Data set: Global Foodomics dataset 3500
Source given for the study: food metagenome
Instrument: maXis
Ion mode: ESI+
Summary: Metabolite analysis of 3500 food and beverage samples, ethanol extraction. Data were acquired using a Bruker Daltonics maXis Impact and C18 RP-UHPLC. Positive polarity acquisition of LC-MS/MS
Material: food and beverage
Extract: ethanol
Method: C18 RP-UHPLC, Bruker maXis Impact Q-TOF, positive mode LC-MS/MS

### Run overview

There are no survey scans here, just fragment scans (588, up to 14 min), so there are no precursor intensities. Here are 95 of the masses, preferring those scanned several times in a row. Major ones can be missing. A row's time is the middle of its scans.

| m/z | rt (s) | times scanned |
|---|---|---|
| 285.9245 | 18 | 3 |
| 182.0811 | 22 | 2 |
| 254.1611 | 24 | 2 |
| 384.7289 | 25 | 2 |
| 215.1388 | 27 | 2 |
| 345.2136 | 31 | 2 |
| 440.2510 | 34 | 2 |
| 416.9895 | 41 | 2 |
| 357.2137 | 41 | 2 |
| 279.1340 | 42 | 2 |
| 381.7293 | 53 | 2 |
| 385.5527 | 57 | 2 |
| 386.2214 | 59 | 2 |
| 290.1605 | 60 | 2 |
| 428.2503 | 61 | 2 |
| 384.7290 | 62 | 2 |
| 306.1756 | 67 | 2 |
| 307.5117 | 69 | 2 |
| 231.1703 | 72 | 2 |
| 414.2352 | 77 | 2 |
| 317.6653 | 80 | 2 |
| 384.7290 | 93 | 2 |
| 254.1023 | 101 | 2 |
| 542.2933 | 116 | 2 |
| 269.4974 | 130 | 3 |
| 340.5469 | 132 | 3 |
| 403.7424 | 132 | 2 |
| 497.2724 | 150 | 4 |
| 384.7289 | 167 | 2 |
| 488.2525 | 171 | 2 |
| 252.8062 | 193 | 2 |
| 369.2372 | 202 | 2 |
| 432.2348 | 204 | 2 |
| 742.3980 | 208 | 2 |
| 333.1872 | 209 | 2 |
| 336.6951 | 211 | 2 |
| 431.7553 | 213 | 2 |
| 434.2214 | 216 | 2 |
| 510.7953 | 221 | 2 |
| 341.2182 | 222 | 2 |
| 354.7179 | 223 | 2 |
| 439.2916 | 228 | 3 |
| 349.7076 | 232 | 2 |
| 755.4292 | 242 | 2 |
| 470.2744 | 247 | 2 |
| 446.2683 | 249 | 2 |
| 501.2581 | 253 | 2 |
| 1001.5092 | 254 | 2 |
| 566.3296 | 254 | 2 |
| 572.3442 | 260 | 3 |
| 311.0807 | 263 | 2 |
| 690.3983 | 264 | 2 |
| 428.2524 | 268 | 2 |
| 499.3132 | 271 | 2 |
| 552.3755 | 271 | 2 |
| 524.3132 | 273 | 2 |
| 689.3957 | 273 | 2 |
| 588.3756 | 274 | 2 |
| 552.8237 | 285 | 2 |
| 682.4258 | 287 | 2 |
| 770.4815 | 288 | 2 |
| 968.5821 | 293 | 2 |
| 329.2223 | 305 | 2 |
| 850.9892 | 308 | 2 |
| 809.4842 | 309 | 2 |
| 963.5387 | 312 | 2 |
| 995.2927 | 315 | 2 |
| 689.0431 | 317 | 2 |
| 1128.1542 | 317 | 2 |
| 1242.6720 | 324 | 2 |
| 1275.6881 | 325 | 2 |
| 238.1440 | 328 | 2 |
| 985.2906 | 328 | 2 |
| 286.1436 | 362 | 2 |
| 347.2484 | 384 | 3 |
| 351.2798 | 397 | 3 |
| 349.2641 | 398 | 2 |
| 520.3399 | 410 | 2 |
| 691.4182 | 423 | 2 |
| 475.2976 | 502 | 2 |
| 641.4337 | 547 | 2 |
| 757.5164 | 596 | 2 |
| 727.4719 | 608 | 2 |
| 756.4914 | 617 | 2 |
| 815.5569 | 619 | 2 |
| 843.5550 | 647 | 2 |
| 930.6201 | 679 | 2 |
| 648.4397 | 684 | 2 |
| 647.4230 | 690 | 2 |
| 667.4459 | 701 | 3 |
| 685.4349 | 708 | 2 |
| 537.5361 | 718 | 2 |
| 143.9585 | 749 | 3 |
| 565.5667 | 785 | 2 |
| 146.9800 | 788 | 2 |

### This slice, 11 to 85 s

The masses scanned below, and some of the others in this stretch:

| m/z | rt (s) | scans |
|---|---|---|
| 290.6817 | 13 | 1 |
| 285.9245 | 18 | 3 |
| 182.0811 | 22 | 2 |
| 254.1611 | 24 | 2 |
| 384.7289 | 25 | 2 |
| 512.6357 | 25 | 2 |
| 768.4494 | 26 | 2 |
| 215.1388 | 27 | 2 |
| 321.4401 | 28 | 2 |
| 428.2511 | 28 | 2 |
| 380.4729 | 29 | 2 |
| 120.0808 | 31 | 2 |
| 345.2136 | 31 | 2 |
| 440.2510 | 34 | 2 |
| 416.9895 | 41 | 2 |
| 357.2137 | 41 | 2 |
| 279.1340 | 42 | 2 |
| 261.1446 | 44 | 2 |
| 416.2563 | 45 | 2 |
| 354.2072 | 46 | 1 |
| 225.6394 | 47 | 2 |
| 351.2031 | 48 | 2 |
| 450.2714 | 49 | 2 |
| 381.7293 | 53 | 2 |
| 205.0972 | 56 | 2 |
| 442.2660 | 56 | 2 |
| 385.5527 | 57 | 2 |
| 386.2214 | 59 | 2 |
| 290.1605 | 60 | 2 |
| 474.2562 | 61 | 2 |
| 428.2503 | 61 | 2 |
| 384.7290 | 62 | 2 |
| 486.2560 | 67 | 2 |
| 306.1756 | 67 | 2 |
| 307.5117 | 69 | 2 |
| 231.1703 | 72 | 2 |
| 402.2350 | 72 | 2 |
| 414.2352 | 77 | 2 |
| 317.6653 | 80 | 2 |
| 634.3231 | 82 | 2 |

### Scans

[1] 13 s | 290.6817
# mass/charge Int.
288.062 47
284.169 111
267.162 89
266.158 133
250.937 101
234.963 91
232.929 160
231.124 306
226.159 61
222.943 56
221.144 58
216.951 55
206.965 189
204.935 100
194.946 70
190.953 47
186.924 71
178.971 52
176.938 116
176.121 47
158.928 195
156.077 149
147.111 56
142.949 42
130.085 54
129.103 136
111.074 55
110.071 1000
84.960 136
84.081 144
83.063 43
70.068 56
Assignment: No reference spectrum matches. No formula scored well. By mass alone: 84.081 C5H10N+.

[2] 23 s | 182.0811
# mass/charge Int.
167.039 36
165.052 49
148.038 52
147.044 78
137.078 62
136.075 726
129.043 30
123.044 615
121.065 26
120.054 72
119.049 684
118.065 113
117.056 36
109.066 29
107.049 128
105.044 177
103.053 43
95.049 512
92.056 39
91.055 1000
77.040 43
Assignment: [M+H]+ of Tyrosine (C9H11NO3); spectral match. C(c1ccc(O)cc1)C(N)C(=O)O.
Peaks: 91.055 = C7H7+ benzyl/tropylium | 95.049 = C6H7O+ loss of C3H5NO2 | 103.053 = C8H7+ loss of CH5NO3 | 107.049 = C7H7O+ hydroxybenzyl | 118.065 = C8H8N+ loss of CH2O2 + H2O | 119.049 = C8H7O+ loss of CH5NO2 | 121.065 = C8H9O+ loss of CH3NO2 | 123.044 = C7H7O2+ loss of C2H5NO | 136.075 = C8H10NO+ tyrosine immonium | 147.044 = C9H7O2+ loss of H2O + NH3

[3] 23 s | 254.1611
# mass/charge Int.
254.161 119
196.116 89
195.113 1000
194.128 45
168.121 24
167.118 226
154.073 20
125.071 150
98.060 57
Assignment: Ion formula C11H20N5O2+; adduct and structure open. Class: Carboxylic acids and derivatives.
Peaks: 98.060 = C5H8NO+ | 125.071 = C6H9N2O+ | 167.118 = C9H15N2O+ loss of C2H5N3O | 194.128 = C10H16N3O+ loss of CH4N2O | 195.113 = C10H15N2O2+ loss of CH5N3 | 254.161 = C11H20N5O2+ precursor

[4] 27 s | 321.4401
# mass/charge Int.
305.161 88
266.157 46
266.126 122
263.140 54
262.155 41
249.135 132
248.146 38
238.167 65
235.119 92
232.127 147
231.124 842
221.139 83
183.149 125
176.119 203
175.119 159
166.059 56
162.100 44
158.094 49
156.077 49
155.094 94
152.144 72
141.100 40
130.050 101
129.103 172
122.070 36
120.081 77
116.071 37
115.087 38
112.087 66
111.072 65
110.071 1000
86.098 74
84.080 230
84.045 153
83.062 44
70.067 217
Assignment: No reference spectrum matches. No formula scored well. By mass alone: 120.081 C8H10N+, 112.087 C5H10N3+, 110.071 C5H8N3+, 84.045 C4H6NO+.

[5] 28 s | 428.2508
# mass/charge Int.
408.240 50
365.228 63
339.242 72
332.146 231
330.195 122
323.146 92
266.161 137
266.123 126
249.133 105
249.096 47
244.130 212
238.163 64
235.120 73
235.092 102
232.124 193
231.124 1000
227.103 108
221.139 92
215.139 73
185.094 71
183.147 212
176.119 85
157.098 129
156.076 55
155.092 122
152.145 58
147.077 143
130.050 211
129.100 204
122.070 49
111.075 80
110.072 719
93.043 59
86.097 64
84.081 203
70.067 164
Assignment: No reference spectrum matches. No formula scored well. By mass alone: 157.098 C7H13N2O2+, 147.077 C5H11N2O3+, 130.050 C5H8NO3+, 110.072 C5H8N3+.

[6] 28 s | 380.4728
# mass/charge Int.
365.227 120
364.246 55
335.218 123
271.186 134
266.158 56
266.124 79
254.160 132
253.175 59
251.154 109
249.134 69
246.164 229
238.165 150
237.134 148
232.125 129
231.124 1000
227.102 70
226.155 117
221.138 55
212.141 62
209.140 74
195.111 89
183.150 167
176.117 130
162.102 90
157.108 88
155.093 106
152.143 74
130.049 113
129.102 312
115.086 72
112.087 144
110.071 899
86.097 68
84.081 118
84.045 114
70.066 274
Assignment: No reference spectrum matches. No formula scored well. By mass alone: 155.093 C6H11N4O+, 152.143 C10H18N+, 129.102 C6H13N2O+, 115.086 C5H11N2O+, 112.087 C5H10N3+, 110.071 C5H8N3+, 84.045 C4H6NO+.

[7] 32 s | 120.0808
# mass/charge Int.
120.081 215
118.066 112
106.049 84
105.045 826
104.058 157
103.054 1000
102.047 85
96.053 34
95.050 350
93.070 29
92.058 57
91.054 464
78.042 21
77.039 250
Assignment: Ion formula C8H10N+; adduct and structure open.
Peaks: 77.039 = C6H5+ loss of C2H5N | 91.054 = C7H7+ loss of CH3N | 103.054 = C8H7+ loss of NH3 | 120.081 = C8H10N+ precursor

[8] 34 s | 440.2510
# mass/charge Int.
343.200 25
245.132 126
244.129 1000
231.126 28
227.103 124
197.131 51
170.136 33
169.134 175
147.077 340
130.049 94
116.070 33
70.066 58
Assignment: Ion C20H34N5O6+, likely [M+H]+ of C20H33N5O6; structure open.
Ranked candidates for C20H33N5O6 [M+H]+: CC(C)C(NC(=O)C1CCCN1)C(=O)N1CCCC1C(=O)NC(CCC(N)=O)C(=O)O (in silico) 0.24 | something else 0.76
Peaks: 130.049 = C5H8NO3+ | 147.077 = C5H11N2O3+ | 169.134 = C9H17N2O+ | 227.103 = C10H15N2O4+ | 244.129 = C10H18N3O4+

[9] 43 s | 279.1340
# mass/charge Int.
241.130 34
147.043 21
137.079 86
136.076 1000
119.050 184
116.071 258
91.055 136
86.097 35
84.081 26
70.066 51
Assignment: Level 2: tyrosyl-proline | C14H18N2O4 | [M+H]+ | NC(Cc1ccc(O)cc1)C(=O)N1CCCC1C(=O)O.
Peaks: 91.055 = C7H7+ benzyl/tropylium | 116.071 = C5H10NO2+ | 119.050 = C8H7O+ | 136.076 = C8H10NO+ tyrosine immonium

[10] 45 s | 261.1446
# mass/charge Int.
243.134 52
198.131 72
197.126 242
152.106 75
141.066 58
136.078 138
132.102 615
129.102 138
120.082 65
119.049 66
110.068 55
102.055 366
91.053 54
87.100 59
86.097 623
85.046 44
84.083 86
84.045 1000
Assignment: Ion C11H21N2O5+, likely [M+H]+ of C11H20N2O5; structure open. Class: Carboxylic acids and derivatives.
Ranked candidates for C11H20N2O5 [M+H]+: Glu-Leu, CC(C)CC(NC(=O)C(N)CCC(=O)O)C(=O)O 0.50 | glutamylisoleucine, CCC(C)C(NC(=O)C(N)CCC(=O)O)C(=O)O 0.04 | something else 0.46
Peaks: 84.045 = C4H6NO+ | 86.097 = C5H12N+ | 102.055 = C4H8NO2+ | 119.049 = C8H7O+ | 129.102 = C6H13N2O+ | 132.102 = C6H14NO2+ | 141.066 = C6H9N2O2+ | 152.106 = C9H14NO+ | 243.134 = C11H19N2O4+ loss of H2O

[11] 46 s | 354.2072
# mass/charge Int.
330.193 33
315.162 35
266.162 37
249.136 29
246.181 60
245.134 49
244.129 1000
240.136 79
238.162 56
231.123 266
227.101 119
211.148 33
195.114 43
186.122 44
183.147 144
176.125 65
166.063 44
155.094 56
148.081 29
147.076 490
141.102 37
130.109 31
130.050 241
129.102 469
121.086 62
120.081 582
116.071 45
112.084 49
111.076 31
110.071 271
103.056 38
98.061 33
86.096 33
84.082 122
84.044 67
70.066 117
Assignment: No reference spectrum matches. No formula scored well. By mass alone: 130.050 C5H8NO3+, 129.102 C6H13N2O+, 120.081 C8H10N+, 110.071 C5H8N3+, 84.044 C4H6NO+.

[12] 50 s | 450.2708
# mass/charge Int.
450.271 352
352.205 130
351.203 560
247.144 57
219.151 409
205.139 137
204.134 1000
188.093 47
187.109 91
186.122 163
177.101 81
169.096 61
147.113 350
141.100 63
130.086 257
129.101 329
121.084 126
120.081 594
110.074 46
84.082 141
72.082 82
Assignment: Ion C22H36N5O5+, likely [M+H]+ of C22H35N5O5; structure open.
Ranked candidates for C22H35N5O5 [M+H]+: CC(C)C(N)C(=O)NC(Cc1ccccc1)C(=O)NCC(=O)NC(CCCCN)C(=O)O (in silico) 0.22 | something else 0.78
Peaks: 84.082 = C5H10N+ | 120.081 = C8H10N+ | 130.086 = C6H12NO2+ | 147.113 = C6H15N2O2+ | 169.096 = C8H13N2O2+ | 187.109 = C8H15N2O3+ | 204.134 = C8H18N3O3+ | 247.144 = C14H19N2O2+ | 351.203 = C17H27N4O4+ loss of C5H9NO | 450.271 = C22H36N5O5+ precursor

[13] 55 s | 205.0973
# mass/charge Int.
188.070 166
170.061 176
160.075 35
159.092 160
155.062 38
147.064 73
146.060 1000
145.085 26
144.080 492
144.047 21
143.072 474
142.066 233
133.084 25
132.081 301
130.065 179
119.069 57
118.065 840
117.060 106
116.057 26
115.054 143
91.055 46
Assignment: Neutral formula C11H12N2O2 ([M+H]+); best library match Tryptophan, SMILES NC(Cc1c[nH]c2ccccc12)C(=O)O.
Peaks: 91.055 = C7H7+ | 115.054 = C9H7+ loss of C2H6N2O2 | 118.065 = C8H8N+ loss of C3H5NO2 | 130.065 = C9H8N+ indolylmethyl (quinolinium) | 132.081 = C9H10N+ loss of C2H3NO2 | 142.066 = C10H8N+ loss of CH5NO2 | 143.072 = C10H9N+• | 144.080 = C10H10N+ loss of CH3NO2 | 146.060 = C9H8NO+ loss of C2H5NO | 159.092 = C10H11N2+ tryptophan immonium | 170.061 = C11H8NO+ loss of H2O + NH3 | 188.070 = C11H10NO2+ loss of NH3

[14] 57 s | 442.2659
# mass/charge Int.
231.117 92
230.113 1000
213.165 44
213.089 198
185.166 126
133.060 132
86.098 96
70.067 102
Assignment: Ion C20H36N5O6+, likely [M+H]+ of C20H35N5O6; structure open.
Ranked candidates for C20H35N5O6 [M+H]+: CCC(C)C(N)C(=O)NC(C(=O)N1CCCC1C(=O)NC(CC(N)=O)C(=O)O)C(C)C (in silico) 0.10 | CC(C)CC(N)C(=O)NC(C(=O)N1CCCC1C(=O)NC(CC(N)=O)C(=O)O)C(C)C (in silico) 0.07 | something else 0.83
Peaks: 133.060 = C4H9N2O3+ | 185.166 = C10H21N2O+ | 213.089 = C12H11N3O+• | 230.113 = C9H16N3O4+

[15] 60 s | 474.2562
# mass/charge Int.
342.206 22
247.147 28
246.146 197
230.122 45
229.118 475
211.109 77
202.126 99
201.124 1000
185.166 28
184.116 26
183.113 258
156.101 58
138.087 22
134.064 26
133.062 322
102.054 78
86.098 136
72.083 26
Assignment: Ion formula C20H36N5O8+; adduct and structure open.
Peaks: 102.054 = C4H8NO2+ | 133.062 = C4H9N2O3+ | 156.101 = C8H14NO2+ | 183.113 = C9H15N2O2+ | 201.124 = C9H17N2O3+ | 229.118 = C10H17N2O4+ | 246.146 = C10H20N3O4+

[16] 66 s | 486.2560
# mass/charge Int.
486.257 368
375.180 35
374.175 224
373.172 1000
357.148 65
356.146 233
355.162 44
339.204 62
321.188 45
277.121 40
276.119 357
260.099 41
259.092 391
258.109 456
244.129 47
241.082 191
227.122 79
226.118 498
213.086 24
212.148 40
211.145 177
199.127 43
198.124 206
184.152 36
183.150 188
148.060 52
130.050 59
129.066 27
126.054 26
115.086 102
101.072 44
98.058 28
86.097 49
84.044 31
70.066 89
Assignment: Ion C21H36N5O8+, likely [M+H]+ of C21H35N5O8; structure open. Class: Polypeptides.
Ranked candidates for C21H35N5O8 [M+H]+: CCC(C)C(N)C(=O)N1CCCC1C(=O)NC(CCC(N)=O)C(=O)NC(CCC(=O)O)C(=O)O (in silico) 0.11 | CC(C)CC(N)C(=O)N1CCCC1C(=O)NC(CCC(N)=O)C(=O)NC(CCC(=O)O)C(=O)O (in silico) 0.06 | something else 0.83
Peaks: 70.066 = C4H8N+ | 86.097 = C5H12N+ | 101.072 = C4H9N2O+ | 115.086 = C5H11N2O+ | 130.050 = C5H8NO3+ | 148.060 = C5H10NO4+ | 183.150 = C10H19N2O+ | 198.124 = C9H16N3O2+ | 211.145 = C11H19N2O2+ | 226.118 = C10H16N3O3+ | 241.082 = C10H13N2O5+ | 244.129 = C10H18N3O4+ | 258.109 = C10H16N3O5+ | 259.092 = C10H15N2O6+ | 260.099 = C8H14N5O5+ | 276.119 = C10H18N3O6+ | 355.162 = C15H23N4O6+ | 356.146 = C15H22N3O7+ | 373.172 = C15H25N4O7+ | 486.257 = C21H36N5O8+ precursor

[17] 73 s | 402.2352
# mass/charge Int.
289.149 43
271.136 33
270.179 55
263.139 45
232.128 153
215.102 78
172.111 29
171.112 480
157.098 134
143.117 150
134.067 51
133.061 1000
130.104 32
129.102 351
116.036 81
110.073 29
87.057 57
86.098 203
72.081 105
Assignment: Ion C17H32N5O6+, likely [M+H]+ of C17H31N5O6; structure open.
Ranked candidates for C17H31N5O6 [M+H]+: CC(C)CC(N)C(=O)NCC(=O)NC(C(=O)NC(CC(N)=O)C(=O)O)C(C)C (in silico) 0.07 | CCC(C)C(N)C(=O)NCC(=O)NC(C(=O)NC(CC(N)=O)C(=O)O)C(C)C (in silico) 0.06 | something else 0.87
Peaks: 72.081 = C4H10N+ | 129.102 = C6H13N2O+ | 133.061 = C4H9N2O3+ | 143.117 = C7H15N2O+ | 157.098 = C7H13N2O2+ | 171.112 = C8H15N2O2+ | 215.102 = C9H15N2O4+ | 263.139 = C14H19N2O3+

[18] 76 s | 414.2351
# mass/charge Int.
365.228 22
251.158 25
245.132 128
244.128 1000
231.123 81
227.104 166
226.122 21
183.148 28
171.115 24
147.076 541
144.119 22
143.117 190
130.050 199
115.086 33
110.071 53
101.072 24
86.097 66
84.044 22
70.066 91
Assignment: Ion C18H32N5O6+, likely [M+H]+ of C18H31N5O6; structure open. Class: Polypeptides.
Ranked candidates for C18H31N5O6 [M+H]+: CC(C)CC(NC(=O)CN)C(=O)N1CCCC1C(=O)NC(CCC(N)=O)C(=O)O (in silico) 0.06 | CCC(C)C(NC(=O)CN)C(=O)N1CCCC1C(=O)NC(CCC(N)=O)C(=O)O (in silico) 0.05 | something else 0.89
Peaks: 110.071 = C5H8N3+ | 130.050 = C5H8NO3+ | 143.117 = C7H15N2O+ | 147.076 = C5H11N2O3+ | 227.104 = C10H15N2O4+ | 231.123 = C11H19O5+ | 244.128 = C10H18N3O4+

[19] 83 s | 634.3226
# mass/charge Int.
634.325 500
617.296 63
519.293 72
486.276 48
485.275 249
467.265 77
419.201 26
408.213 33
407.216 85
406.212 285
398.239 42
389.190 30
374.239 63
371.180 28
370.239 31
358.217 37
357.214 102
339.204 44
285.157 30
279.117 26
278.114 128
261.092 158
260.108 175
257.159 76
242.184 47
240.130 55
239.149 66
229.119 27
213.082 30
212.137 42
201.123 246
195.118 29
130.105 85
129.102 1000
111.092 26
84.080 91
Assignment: Ion C26H48N7O9S+, likely [M+H]+ of C26H47N7O9S; structure open.
Peaks: 84.080 = C5H10N+ | 129.102 = C6H13N2O+ | 201.123 = C9H17N2O3+ | 239.149 = C10H23O6+ | 240.130 = C6H18N5O5+ | 278.114 = C13H16N3O4+ | 357.214 = C16H29N4O5+ | 519.293 = C25H39N6O6+ | 617.296 = C26H45N6O9S+ loss of NH3 | 634.325 = C26H48N7O9S+ precursor

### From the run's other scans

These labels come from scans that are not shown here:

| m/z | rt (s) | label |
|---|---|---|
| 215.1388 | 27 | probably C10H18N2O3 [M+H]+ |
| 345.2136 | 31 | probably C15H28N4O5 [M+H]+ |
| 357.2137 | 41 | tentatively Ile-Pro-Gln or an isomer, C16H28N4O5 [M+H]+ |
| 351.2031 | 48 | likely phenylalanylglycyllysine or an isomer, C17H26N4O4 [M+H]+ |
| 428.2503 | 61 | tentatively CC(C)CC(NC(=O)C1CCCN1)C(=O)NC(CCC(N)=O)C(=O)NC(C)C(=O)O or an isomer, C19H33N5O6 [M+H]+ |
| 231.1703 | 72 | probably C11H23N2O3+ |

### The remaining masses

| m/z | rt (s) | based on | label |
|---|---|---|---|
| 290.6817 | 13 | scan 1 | no label |
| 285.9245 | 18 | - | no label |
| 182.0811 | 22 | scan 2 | putatively Tyrosine, C9H11NO3 [M+H]+ |
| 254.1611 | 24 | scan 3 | C11H20N5O2+ |
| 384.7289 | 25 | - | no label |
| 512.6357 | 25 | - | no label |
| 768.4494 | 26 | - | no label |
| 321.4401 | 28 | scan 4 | no label |
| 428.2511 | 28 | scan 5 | no label |
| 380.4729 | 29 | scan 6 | no label |
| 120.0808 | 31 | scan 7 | C8H10N+ |
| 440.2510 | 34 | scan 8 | probably C20H33N5O6 [M+H]+ |
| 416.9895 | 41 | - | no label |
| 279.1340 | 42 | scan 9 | putatively tyrosyl-proline, C14H18N2O4 [M+H]+ |
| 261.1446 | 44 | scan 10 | probably C11H20N2O5 [M+H]+ |
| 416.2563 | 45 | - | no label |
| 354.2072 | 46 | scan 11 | no label |
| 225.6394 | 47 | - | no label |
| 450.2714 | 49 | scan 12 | probably C22H35N5O5 [M+H]+ |
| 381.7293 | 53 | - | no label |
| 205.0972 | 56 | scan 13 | putatively Tryptophan, C11H12N2O2 [M+H]+ |
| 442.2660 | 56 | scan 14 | probably C20H35N5O6 [M+H]+ |
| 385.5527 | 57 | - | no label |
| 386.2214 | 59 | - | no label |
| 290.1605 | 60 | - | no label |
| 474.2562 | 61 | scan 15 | C20H36N5O8+ |
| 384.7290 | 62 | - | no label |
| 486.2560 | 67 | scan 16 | probably C21H35N5O8 [M+H]+ |
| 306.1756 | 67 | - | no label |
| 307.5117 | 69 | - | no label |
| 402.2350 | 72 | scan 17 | probably C17H31N5O6 [M+H]+ |
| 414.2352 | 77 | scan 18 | probably C18H31N5O6 [M+H]+ |
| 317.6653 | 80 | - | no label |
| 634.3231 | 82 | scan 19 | probably C26H47N7O9S [M+H]+ |